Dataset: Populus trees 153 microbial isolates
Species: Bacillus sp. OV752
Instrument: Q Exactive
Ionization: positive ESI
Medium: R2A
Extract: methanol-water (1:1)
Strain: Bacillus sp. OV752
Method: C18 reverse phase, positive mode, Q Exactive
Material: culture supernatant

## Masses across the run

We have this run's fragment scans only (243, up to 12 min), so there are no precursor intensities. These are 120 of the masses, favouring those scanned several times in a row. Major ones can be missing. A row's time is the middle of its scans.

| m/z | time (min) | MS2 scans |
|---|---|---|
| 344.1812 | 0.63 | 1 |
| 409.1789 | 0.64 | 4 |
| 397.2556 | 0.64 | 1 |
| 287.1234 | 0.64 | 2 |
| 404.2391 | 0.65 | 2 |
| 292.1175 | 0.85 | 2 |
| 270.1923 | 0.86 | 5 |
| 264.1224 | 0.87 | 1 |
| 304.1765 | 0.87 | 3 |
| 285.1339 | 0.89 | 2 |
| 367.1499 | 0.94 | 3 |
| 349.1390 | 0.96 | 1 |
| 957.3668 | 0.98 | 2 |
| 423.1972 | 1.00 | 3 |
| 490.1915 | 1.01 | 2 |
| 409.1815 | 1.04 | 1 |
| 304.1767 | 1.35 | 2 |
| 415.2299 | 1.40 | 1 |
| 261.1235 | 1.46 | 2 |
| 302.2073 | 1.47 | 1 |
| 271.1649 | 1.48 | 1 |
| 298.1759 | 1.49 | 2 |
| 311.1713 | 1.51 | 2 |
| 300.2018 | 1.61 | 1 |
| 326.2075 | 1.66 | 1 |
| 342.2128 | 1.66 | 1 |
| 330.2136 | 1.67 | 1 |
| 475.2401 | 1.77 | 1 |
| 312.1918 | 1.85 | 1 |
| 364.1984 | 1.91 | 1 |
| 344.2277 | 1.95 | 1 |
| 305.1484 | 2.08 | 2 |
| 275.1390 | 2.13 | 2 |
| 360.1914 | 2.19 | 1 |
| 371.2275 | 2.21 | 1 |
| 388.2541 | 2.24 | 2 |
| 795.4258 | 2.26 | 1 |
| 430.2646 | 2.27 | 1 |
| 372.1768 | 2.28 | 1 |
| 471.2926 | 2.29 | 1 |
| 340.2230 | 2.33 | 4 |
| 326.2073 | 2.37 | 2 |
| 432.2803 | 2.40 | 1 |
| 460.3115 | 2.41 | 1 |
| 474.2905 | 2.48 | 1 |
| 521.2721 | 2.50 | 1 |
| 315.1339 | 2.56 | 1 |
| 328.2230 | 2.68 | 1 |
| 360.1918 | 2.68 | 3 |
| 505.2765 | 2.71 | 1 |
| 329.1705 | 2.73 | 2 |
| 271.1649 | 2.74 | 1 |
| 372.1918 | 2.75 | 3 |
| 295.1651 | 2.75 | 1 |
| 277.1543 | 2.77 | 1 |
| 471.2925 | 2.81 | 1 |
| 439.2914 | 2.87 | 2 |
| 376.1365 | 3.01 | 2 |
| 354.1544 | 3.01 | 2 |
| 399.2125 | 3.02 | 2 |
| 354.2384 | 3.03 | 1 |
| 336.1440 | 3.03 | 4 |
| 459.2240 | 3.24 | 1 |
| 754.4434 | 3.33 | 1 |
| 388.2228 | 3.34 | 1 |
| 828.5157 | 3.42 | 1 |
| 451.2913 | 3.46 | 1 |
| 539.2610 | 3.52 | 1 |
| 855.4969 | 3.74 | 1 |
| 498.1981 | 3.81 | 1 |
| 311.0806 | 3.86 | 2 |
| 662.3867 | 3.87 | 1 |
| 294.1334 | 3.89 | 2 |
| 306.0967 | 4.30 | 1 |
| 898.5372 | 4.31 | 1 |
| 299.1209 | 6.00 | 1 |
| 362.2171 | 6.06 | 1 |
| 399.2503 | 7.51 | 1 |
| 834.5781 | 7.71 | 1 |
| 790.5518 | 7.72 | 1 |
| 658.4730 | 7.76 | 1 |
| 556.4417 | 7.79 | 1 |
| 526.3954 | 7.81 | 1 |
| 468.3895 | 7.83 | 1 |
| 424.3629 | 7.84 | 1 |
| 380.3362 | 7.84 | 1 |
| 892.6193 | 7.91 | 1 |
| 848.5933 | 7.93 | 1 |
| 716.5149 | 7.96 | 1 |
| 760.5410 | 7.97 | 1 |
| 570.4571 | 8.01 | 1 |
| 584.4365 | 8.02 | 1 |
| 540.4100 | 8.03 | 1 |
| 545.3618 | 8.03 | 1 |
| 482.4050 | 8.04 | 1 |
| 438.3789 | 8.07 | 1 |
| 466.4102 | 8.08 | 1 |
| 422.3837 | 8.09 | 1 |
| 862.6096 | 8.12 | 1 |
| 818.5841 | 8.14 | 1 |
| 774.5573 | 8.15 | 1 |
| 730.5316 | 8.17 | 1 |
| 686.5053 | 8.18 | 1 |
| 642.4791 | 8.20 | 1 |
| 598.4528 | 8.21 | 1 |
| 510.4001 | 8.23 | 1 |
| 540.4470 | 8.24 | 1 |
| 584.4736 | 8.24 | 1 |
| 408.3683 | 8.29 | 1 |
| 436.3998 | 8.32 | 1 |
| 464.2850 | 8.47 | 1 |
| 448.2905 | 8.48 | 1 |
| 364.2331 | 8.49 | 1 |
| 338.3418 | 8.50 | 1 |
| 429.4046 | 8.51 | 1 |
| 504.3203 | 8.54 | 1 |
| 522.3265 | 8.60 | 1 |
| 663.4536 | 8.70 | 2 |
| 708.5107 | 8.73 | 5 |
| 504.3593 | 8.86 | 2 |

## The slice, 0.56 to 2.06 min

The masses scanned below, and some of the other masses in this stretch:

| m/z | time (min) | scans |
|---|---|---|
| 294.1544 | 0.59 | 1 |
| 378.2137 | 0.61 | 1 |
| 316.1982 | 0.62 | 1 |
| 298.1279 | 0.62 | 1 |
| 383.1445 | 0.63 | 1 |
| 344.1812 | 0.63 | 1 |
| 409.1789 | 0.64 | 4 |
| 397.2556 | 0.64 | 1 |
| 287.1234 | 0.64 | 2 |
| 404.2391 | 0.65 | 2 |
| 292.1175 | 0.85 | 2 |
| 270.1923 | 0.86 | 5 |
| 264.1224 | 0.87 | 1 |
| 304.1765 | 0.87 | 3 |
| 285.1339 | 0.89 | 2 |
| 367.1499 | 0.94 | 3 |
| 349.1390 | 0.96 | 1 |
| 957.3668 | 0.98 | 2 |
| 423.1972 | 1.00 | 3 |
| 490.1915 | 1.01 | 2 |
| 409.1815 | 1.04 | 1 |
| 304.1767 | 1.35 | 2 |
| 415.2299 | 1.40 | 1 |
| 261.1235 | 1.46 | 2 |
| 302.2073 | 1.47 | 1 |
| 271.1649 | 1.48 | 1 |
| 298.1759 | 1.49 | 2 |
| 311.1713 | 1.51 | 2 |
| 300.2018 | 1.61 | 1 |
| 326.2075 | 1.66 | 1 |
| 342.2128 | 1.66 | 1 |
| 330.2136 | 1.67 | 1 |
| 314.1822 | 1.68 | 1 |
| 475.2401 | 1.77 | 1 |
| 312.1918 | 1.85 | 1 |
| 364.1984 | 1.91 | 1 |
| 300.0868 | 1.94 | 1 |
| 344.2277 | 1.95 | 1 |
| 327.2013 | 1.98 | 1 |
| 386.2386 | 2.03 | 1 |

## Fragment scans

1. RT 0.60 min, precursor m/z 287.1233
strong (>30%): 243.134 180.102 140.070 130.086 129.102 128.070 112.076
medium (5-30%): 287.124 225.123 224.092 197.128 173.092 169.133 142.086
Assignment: Composition C12H19N2O6+; not identified further. Likely class: Carboxylic acids and derivatives.
Peak formulas, by exact mass:
287.124: C12H19N2O6+ (precursor)
243.134: C11H19N2O4+ (loss of CO2)
225.123: C11H17N2O3+ (loss of CH2O3)
224.092: C11H14NO4+ (loss of CH5NO2)
197.128: C10H17N2O2+ (loss of C2H2O4)
180.102: C10H14NO2+
173.092: C7H13N2O3+
169.133: C9H17N2O+
142.086: C7H12NO2+
140.070: C7H10NO2+
130.086: C6H12NO2+
129.102: C6H13N2O+
128.070: C6H10NO2+
112.076: C6H10NO+

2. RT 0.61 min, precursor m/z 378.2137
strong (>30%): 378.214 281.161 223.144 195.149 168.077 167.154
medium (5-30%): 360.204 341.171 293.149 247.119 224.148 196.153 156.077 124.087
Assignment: Composition C18H28N5O4+; not identified further.
Peak formulas, by exact mass:
378.214: C18H28N5O4+ (precursor)
360.204: C18H26N5O3+ (loss of H2O)
293.149: C15H21N2O4+ (loss of C3H7N3)
281.161: C13H21N4O3+ (loss of C5H7NO)
247.119: C12H15N4O2+
223.144: C12H19N2O2+
195.149: C11H19N2O+
168.077: C7H10N3O2+
167.154: C10H19N2+
156.077: C6H10N3O2+
124.087: C6H10N3+

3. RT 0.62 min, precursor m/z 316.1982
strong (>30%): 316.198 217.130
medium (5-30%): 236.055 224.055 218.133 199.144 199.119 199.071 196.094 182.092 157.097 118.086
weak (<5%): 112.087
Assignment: Fragments with one fitting formula: 157.097 C7H13N2O2+, 118.086 C5H12NO2+. Candidate ion formulas, none certain: C13H26N5O4+, score 0.16.

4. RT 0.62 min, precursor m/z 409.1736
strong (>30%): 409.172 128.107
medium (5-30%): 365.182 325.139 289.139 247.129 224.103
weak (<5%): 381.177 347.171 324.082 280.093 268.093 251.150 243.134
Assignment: Best ion formula, uncertain: C18H25N4O7+. A better scan would help confirm this.
Peak formulas, by exact mass:
409.172: C18H25N4O7+ (precursor)
381.177: C17H25N4O6+ (loss of CO)
365.182: C17H25N4O5+ (loss of CO2)
347.171: C17H23N4O4+ (loss of CH2O3)
325.139: C15H21N2O6+ (loss of C3H4N2O)
324.082: C13H14N3O7+ (loss of C5H11N)
289.139: C12H21N2O6+
280.093: C12H14N3O5+
268.093: C11H14N3O5+
247.129: C10H19N2O5+
243.134: C11H19N2O4+
224.103: C10H14N3O3+
128.107: C7H14NO+

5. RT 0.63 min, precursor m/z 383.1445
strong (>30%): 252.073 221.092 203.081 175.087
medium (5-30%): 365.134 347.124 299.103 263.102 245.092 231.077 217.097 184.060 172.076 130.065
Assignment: Best ion formula, uncertain: C17H23N2O8+.
Peak formulas, by exact mass:
365.134: C17H21N2O7+ (loss of H2O)
347.124: C17H19N2O6+ (loss of 2 H2O)
299.103: C16H15N2O4+
263.102: C13H15N2O4+
245.092: C13H13N2O3+
231.077: C12H11N2O3+
221.092: C11H13N2O3+
217.097: C12H13N2O2+
203.081: C11H11N2O2+
184.060: C8H10NO4+
175.087: C10H11N2O+
172.076: C11H10NO+
130.065: C9H8N+

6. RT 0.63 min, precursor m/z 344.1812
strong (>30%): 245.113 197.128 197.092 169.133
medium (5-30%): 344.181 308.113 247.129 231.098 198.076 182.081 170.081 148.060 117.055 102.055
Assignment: Tentatively Pro-Val-Glu, CC(C)C(NC(=O)C1CCCN1)C(=O)NC(CCC(=O)O)C(=O)O or a related isomer (C15H25N3O6, [M+H]+).
Peak formulas, by exact mass:
344.181: C15H26N3O6+ (precursor)
247.129: C10H19N2O5+ (loss of C5H7NO)
245.113: C10H17N2O5+ (loss of C5H9NO)
231.098: C9H15N2O5+
198.076: C9H12NO4+
197.128: C10H17N2O2+
197.092: C9H13N2O3+
182.081: C9H12NO3+
170.081: C8H12NO3+
169.133: C9H17N2O+
148.060: C5H10NO4+
117.055: C5H9O3+
102.055: C4H8NO2+

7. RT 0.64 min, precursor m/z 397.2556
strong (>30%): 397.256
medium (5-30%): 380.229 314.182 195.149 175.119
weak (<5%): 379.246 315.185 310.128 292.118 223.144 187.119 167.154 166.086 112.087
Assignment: C18H33N6O4+; most likely C18H32N6O4 as [M+H]+. No structure assigned.
Peak formulas, by exact mass:
397.256: C18H33N6O4+ (precursor)
380.229: C18H30N5O4+ (loss of NH3)
379.246: C18H31N6O3+ (loss of H2O)
314.182: C13H24N5O4+ (loss of C5H9N)
223.144: C12H19N2O2+
195.149: C11H19N2O+
187.119: C7H15N4O2+
175.119: C6H15N4O2+
167.154: C10H19N2+
166.086: C9H12NO2+
112.087: C5H10N3+

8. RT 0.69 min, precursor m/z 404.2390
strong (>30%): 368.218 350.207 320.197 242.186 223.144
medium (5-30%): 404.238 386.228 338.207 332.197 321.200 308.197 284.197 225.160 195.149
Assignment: C18H34N3O7+; most likely C18H33N3O7 as [M+H]+. No structure assigned.
Peak formulas, by exact mass:
404.238: C18H34N3O7+ (precursor)
386.228: C18H32N3O6+ (loss of H2O)
368.218: C18H30N3O5+ (loss of 2 H2O)
350.207: C18H28N3O4+ (loss of 3 H2O)
338.207: C17H28N3O4+
332.197: C18H26N3O3+
320.197: C17H26N3O3+
308.197: C16H26N3O3+
284.197: C14H26N3O3+
242.186: C12H24N3O2+
225.160: C12H21N2O2+
223.144: C12H19N2O2+
195.149: C11H19N2O+

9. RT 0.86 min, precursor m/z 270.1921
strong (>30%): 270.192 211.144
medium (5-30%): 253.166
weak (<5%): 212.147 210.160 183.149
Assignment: C12H24N5O2+; most likely C12H23N5O2 as [M+H]+. No structure assigned. Likely class: Carboxylic acids and derivatives.
Chance of each structure for C12H23N5O2 [M+H]+:
cyclo(L-Leu-Arg), CC(C)CC1NC(=O)C(CCCNC(=N)N)NC1=O 0.43
CCC(C)C1NC(=O)C(CCCNC(=N)N)NC1=O (in silico) 0.04
not listed 0.53
Peak formulas, by exact mass:
270.192: C12H24N5O2+ (precursor)
253.166: C12H21N4O2+ (loss of NH3)
211.144: C11H19N2O2+ (loss of CH5N3)
210.160: C11H20N3O+ (loss of CH4N2O)
183.149: C10H19N2O+ (loss of C2H5N3O)

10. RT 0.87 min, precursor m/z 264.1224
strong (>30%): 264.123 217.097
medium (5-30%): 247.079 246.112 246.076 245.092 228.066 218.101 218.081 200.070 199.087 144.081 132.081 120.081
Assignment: Best ion formula, uncertain: C14H18NO4+. A better scan would help confirm this.

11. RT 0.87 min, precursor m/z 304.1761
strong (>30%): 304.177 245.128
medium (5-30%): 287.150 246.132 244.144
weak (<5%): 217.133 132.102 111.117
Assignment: Tentatively N=C(N)NCCCC1NC(=O)C(Cc2ccccc2)NC1=O or a related isomer (C15H21N5O2, [M+H]+). Likely class: Carboxylic acids and derivatives.
Peak formulas, by exact mass:
304.177: C15H22N5O2+ (precursor)
287.150: C15H19N4O2+ (loss of NH3)
245.128: C14H17N2O2+ (loss of CH5N3)
244.144: C14H18N3O+ (loss of CH4N2O)
217.133: C13H17N2O+ (loss of C2H5N3O)
132.102: C6H14NO2+
111.117: C8H15+

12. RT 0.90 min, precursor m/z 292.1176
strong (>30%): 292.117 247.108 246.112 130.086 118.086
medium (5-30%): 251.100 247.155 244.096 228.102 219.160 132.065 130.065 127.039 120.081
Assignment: Best ion formula, uncertain: C15H18NO5+. A better scan would help confirm this.
Chance of each structure for C15H17NO5 [M+H]+:
O=C(O)CC=CCC(=O)NC(Cc1ccccc1)C(=O)O (in silico) 0.10
not listed 0.90
Peak formulas, by exact mass:
292.117: C15H18NO5+ (precursor)
246.112: C14H16NO3+ (loss of CH2O2)
244.096: C14H14NO3+ (loss of CH4O2)
228.102: C14H14NO2+ (loss of CH2O2 + H2O)
132.065: C5H10NO3+
130.086: C6H12NO2+
130.065: C9H8N+
127.039: C6H7O3+
120.081: C8H10N+
118.086: C5H12NO2+

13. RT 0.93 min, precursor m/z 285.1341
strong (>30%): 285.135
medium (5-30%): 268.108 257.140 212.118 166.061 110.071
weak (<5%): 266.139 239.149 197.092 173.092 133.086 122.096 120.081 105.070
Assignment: Tentatively CYCLO(-HIS-PHE), O=C1NC(Cc2cnc[nH]2)C(=O)NC1Cc1ccccc1 or a related isomer (C15H16N4O2, [M+H]+). Likely class: Carboxylic acids and derivatives.
Peak formulas, by exact mass:
285.135: C15H17N4O2+ (precursor)
268.108: C15H14N3O2+ (loss of NH3)
257.140: C14H17N4O+ (loss of CO)
212.118: C13H14N3+ (loss of C2H3NO2)
166.061: C7H8N3O2+
122.096: C8H12N+
120.081: C8H10N+
110.071: C5H8N3+
105.070: C8H9+

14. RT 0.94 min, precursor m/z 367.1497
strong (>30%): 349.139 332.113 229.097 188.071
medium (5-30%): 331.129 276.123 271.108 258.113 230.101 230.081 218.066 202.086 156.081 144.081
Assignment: Likely 1-beta-D-Glucopyranosyl-L-tryptophan, NC(Cc1cn(C2OC(CO)C(O)C(O)C2O)c2ccccc12)C(=O)O or a close isomer (C17H22N2O7, [M+H]+).
Peak formulas, by exact mass:
349.139: C17H21N2O6+ (loss of H2O)
332.113: C17H18NO6+ (loss of H2O + NH3)
331.129: C17H19N2O5+ (loss of 2 H2O)
276.123: C15H18NO4+ (loss of C2H5NO3)
271.108: C15H15N2O3+
258.113: C15H16NO3+
230.081: C13H12NO3+
229.097: C13H13N2O2+
218.066: C8H12NO6+
202.086: C12H12NO2+
188.071: C11H10NO2+
156.081: C11H10N+
144.081: C10H10N+

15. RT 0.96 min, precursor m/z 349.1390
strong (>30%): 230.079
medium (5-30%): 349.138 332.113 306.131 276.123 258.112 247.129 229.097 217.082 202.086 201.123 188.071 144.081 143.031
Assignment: Comes out with scan 14, and together they fit one molecule, C17H22N2O7, as [M+H]+ there and [M+H-H2O]+ here. The ion is then C17H21N2O6+.
Peak formulas, by exact mass:
349.138: C17H21N2O6+ (precursor)
332.113: C17H18NO6+ (loss of NH3)
276.123: C15H18NO4+ (loss of C2H3NO2)
258.112: C15H16NO3+ (loss of C2H5NO3)
230.079: C10H14O6+•
229.097: C13H13N2O2+
217.082: C8H13N2O5+
202.086: C12H12NO2+
201.123: C9H17N2O3+
188.071: C11H10NO2+
144.081: C10H10N+

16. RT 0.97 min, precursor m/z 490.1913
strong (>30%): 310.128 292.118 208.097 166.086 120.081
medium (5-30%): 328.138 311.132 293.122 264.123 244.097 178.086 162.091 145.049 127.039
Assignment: C21H32NO12+; most likely C21H31NO12 as [M+H]+. No structure assigned. Likely class: Carboxylic acids and derivatives.
Chance of each structure for C21H31NO12 [M+H]+:
O=C(O)C(Cc1ccccc1)NCC1(O)OCC(O)C(OC2OC(CO)C(O)C(O)C2O)C1O 0.09
O=C(O)C(Cc1ccccc1)NC1OC(CO)C(OC2OC(CO)C(O)C(O)C2O)C(O)C1O 0.03
not listed 0.88
Peak formulas, by exact mass:
328.138: C15H22NO7+
310.128: C15H20NO6+
292.118: C15H18NO5+
264.123: C14H18NO4+
244.097: C14H14NO3+
208.097: C11H14NO3+
178.086: C10H12NO2+
166.086: C9H12NO2+
162.091: C10H12NO+
145.049: C6H9O4+
127.039: C6H7O3+
120.081: C8H10N+

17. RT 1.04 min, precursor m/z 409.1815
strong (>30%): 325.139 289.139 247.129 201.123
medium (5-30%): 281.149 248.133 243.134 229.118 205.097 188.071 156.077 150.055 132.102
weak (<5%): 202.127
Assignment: C16H29N2O10+; most likely C16H28N2O10 as [M+H]+. No structure assigned.
Peak formulas, by exact mass:
325.139: C15H21N2O6+
289.139: C12H21N2O6+
281.149: C14H21N2O4+
247.129: C10H19N2O5+
243.134: C11H19N2O4+
229.118: C10H17N2O4+
205.097: C11H13N2O2+
201.123: C9H17N2O3+
188.071: C11H10NO2+
150.055: C8H8NO2+
132.102: C6H14NO2+

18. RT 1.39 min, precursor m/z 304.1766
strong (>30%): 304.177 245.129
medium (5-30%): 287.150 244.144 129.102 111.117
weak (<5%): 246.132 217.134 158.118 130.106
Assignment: C15H22N5O2+; most likely C15H21N5O2 as [M+H]+. No structure assigned. Likely class: Carboxylic acids and derivatives.
Chance of each structure for C15H21N5O2 [M+H]+:
N=C(N)NCCCC1NC(=O)C(Cc2ccccc2)NC1=O 0.43
not listed 0.57
Peak formulas, by exact mass:
304.177: C15H22N5O2+ (precursor)
287.150: C15H19N4O2+ (loss of NH3)
245.129: C14H17N2O2+ (loss of CH5N3)
244.144: C14H18N3O+ (loss of CH4N2O)
217.134: C13H17N2O+ (loss of C2H5N3O)
158.118: C8H16NO2+
129.102: C6H13N2O+
111.117: C8H15+

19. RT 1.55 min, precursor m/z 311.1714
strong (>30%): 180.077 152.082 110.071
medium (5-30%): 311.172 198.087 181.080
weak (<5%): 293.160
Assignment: C14H23N4O4+; most likely C14H22N4O4 as [M+H]+. No structure assigned. Likely class: Carboxylic acids and derivatives.
Chance of each structure for C14H22N4O4 [M+H]+:
CC(=O)NC(Cc1cnc[nH]1)C(=O)NC(CC(C)C)C(=O)O (in silico) 0.06
CCC(C)C(NC(=O)C(Cc1cnc[nH]1)NC(C)=O)C(=O)O (in silico) 0.05
not listed 0.89
Peak formulas, by exact mass:
311.172: C14H23N4O4+ (precursor)
293.160: C14H21N4O3+ (loss of H2O)
198.087: C8H12N3O3+
180.077: C8H10N3O2+
152.082: C7H10N3O+
110.071: C5H8N3+

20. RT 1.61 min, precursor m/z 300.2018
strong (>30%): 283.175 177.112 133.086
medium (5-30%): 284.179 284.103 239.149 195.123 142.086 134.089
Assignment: C12H26O7, seen as [M+NH4]+; assigned to Hexaethylene glycol, OCCOCCOCCOCCOCCOCCO. Likely class: Organooxygen compounds.
Chance of each structure for C12H26O7 [M+NH4]+:
Hexaethylene glycol, OCCOCCOCCOCCOCCOCCO 0.96
not listed 0.04
Peak formulas, by exact mass:
283.175: C12H27O7+ (loss of NH3)
239.149: C10H23O6+ (*OCCOCCOCCOCCOCCO)
195.123: C8H19O5+ (*OCCOCCOCCOCCO)

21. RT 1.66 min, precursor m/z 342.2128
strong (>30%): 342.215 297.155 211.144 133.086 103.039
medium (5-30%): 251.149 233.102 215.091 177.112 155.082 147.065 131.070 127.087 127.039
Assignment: Best ion formula, uncertain: C15H28N5O4+. A better scan would help confirm this.
Peak formulas, by exact mass:
342.215: C15H28N5O4+ (precursor)
215.091: C8H13N3O4+•
211.144: C11H19N2O2+
155.082: C7H11N2O2+
147.065: C6H11O4+
131.070: C6H11O3+
127.087: C6H11N2O+
127.039: C6H7O3+
103.039: C4H7O3+

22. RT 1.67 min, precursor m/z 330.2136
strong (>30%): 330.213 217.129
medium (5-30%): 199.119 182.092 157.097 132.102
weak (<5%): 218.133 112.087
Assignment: Best ion formula, uncertain: C14H28N5O4+.
Peak formulas, by exact mass:
330.213: C14H28N5O4+ (precursor)
217.129: C8H17N4O3+
199.119: C8H15N4O2+
182.092: C8H12N3O2+
157.097: C7H13N2O2+
132.102: C6H14NO2+
112.087: C5H10N3+

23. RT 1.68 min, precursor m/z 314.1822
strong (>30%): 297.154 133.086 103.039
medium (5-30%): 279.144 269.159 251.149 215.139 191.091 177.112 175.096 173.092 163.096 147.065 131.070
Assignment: C12H28NO8+; most likely C12H24O8 as [M+NH4]+. No structure assigned.
Peak formulas, by exact mass:
297.154: C12H25O8+ (loss of NH3)
279.144: C12H23O7+ (loss of H2O + NH3)
269.159: C11H25O7+ (loss of CH3NO)
251.149: C11H23O6+ (loss of CH5NO2)
163.096: C7H15O4+
147.065: C6H11O4+
131.070: C6H11O3+
103.039: C4H7O3+

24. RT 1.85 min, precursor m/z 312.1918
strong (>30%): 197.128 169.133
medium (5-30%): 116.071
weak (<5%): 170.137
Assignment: Tentatively Pro-Val-Pro, CC(C)C(NC(=O)C1CCCN1)C(=O)N1CCCC1C(=O)O or a related isomer (C15H25N3O4, [M+H]+). Likely class: Carboxylic acids and derivatives.
Chance of each structure for C15H25N3O4 [M+H]+:
Pro-Val-Pro, CC(C)C(NC(=O)C1CCCN1)C(=O)N1CCCC1C(=O)O 0.30
Val-pro-pro, CC(C)C(N)C(=O)N1CCCC1C(=O)N1CCCC1C(=O)O 0.11
not listed 0.59
Peak formulas, by exact mass:
197.128: C10H17N2O2+
169.133: C9H17N2O+
116.071: C5H10NO2+

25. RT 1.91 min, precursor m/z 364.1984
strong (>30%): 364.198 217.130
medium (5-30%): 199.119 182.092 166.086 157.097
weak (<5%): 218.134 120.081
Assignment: Tentatively CC(=O)NC(CCCN=C(N)N)C(=O)NC(Cc1ccccc1)C(=O)O or a related isomer (C17H25N5O4, [M+H]+). Likely class: Polypeptides.
Chance of each structure for C17H25N5O4 [M+H]+:
CC(=O)NC(CCCN=C(N)N)C(=O)NC(Cc1ccccc1)C(=O)O 0.41
not listed 0.59
Peak formulas, by exact mass:
364.198: C17H26N5O4+ (precursor)
217.130: C8H17N4O3+
199.119: C8H15N4O2+
182.092: C8H12N3O2+
166.086: C9H12NO2+
157.097: C7H13N2O2+
120.081: C8H10N+

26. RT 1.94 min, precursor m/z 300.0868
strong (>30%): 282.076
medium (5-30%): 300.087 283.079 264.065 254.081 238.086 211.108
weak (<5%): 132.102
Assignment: Best ion formula, uncertain: C16H14NO5+.
Peak formulas, by exact mass:
300.087: C16H14NO5+ (precursor)
282.076: C16H12NO4+ (loss of H2O)
264.065: C16H10NO3+ (loss of 2 H2O)
254.081: C15H12NO3+ (loss of CH2O2)
238.086: C15H12NO2+ (loss of CH2O3)

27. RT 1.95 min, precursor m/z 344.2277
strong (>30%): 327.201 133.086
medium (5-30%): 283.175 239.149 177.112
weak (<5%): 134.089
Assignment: C14H30O8, seen as [M+NH4]+; assigned to heptaethylene glycol, OCCOCCOCCOCCOCCOCCOCCO. Likely class: Organooxygen compounds.
Chance of each structure for C14H30O8 [M+NH4]+:
heptaethylene glycol, OCCOCCOCCOCCOCCOCCOCCO 0.99
not listed 0.01
Peak formulas, by exact mass:
327.201: C14H31O8+ (loss of NH3)
283.175: C12H27O7+ (*OCCOCCOCCOCCOCCOCCO)
239.149: C10H23O6+ (*OCCOCCOCCOCCOCCO)

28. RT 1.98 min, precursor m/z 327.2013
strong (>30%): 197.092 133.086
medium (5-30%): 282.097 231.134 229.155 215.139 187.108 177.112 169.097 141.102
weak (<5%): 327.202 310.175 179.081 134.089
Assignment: Elutes with scan 27, and the two masses fit one molecule, C14H30O8, as [M+NH4]+ there and [M+H]+ here. [M+H]+ of C14H30O8; best candidate, uncertain: heptaethylene glycol, OCCOCCOCCOCCOCCOCCOCCO. Likely class: Organooxygen compounds.
Chance of each structure for C14H30O8 [M+H]+:
heptaethylene glycol, OCCOCCOCCOCCOCCOCCOCCO 0.62
not listed 0.38

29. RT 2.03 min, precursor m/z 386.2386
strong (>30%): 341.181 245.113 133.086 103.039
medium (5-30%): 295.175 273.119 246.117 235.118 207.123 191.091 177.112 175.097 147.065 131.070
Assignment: Best ion formula, uncertain: C16H36NO9+.
Peak formulas, by exact mass:
341.181: C14H29O9+ (loss of C2H7N)
295.175: C13H27O7+ (loss of C3H9NO2)
207.123: C9H19O5+
191.091: C8H15O5+
175.097: C8H15O4+
147.065: C6H11O4+
131.070: C6H11O3+
103.039: C4H7O3+

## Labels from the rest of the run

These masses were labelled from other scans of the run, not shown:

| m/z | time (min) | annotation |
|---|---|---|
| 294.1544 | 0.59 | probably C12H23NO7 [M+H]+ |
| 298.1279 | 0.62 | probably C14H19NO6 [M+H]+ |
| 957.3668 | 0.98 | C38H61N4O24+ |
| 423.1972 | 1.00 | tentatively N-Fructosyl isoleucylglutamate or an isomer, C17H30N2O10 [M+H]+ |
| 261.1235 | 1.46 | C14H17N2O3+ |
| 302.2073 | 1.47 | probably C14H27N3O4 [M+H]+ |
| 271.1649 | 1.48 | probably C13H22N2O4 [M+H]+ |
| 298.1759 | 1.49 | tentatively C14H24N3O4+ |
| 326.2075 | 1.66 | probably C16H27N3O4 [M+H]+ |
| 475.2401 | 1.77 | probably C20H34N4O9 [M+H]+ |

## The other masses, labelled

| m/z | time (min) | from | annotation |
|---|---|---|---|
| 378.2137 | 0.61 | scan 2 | C18H28N5O4+ |
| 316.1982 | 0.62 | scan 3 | unknown |
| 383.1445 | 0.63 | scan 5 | tentatively C17H23N2O8+ |
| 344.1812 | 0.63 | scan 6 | tentatively Pro-Val-Glu or an isomer, C15H25N3O6 [M+H]+ |
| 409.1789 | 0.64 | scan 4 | tentatively C18H25N4O7+ |
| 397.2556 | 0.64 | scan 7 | probably C18H32N6O4 [M+H]+ |
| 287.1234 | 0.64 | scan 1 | C12H19N2O6+ |
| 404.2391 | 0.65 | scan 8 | probably C18H33N3O7 [M+H]+ |
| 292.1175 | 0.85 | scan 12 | tentatively C15H18NO5+ |
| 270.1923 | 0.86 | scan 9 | probably C12H23N5O2 [M+H]+ |
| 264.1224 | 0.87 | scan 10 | tentatively C14H18NO4+ |
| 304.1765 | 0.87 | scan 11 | tentatively N=C(N)NCCCC1NC(=O)C(Cc2ccccc2)NC1=O or an isomer, C15H21N5O2 [M+H]+ |
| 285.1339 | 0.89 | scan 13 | tentatively CYCLO(-HIS-PHE) or an isomer, C15H16N4O2 [M+H]+ |
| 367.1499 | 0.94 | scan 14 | likely 1-beta-D-Glucopyranosyl-L-tryptophan or an isomer, C17H22N2O7 [M+H]+ |
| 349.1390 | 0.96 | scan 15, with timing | probably [M+H-H2O]+ of the molecule that gives 367.1499 (likely 1-beta-D-Glucopyranosyl-L-tryptophan or an isomer) |
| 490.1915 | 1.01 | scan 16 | probably C21H31NO12 [M+H]+ |
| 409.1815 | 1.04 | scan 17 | probably C16H28N2O10 [M+H]+ |
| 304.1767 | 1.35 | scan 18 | probably C15H21N5O2 [M+H]+ |
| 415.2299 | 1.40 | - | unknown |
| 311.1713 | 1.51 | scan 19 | probably C14H22N4O4 [M+H]+ |
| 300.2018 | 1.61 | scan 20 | Hexaethylene glycol, C12H26O7 [M+NH4]+, usually a lab contaminant |
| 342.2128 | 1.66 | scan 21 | tentatively C15H28N5O4+ |
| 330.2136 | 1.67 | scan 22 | tentatively C14H28N5O4+ |
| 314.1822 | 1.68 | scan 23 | probably C12H24O8 [M+NH4]+ |
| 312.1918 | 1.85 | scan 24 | tentatively Pro-Val-Pro or an isomer, C15H25N3O4 [M+H]+ |
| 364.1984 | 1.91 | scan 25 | tentatively CC(=O)NC(CCCN=C(N)N)C(=O)NC(Cc1ccccc1)C(=O)O or an isomer, C17H25N5O4 [M+H]+ |
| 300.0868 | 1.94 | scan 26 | tentatively C16H14NO5+ |
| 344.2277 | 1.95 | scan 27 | heptaethylene glycol, C14H30O8 [M+NH4]+, usually a lab contaminant |
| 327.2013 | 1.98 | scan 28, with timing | probably [M+H]+ of the molecule that gives 344.2277 (heptaethylene glycol), usually a lab contaminant |
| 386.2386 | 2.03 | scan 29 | tentatively C16H36NO9+, in a PEG-type series, so probably a contaminant |

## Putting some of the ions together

- At 0.94 min, 2 masses probably come from one molecule, likely 1-beta-D-Glucopyranosyl-L-tryptophan or an isomer (C17H22N2O7): 367.1499 [M+H]+ and 349.1390 [M+H-H2O]+.
- At 1.95 min, 2 masses probably come from one molecule, heptaethylene glycol (C14H30O8), usually a lab contaminant: 344.2277 [M+NH4]+ and 327.2013 [M+H]+.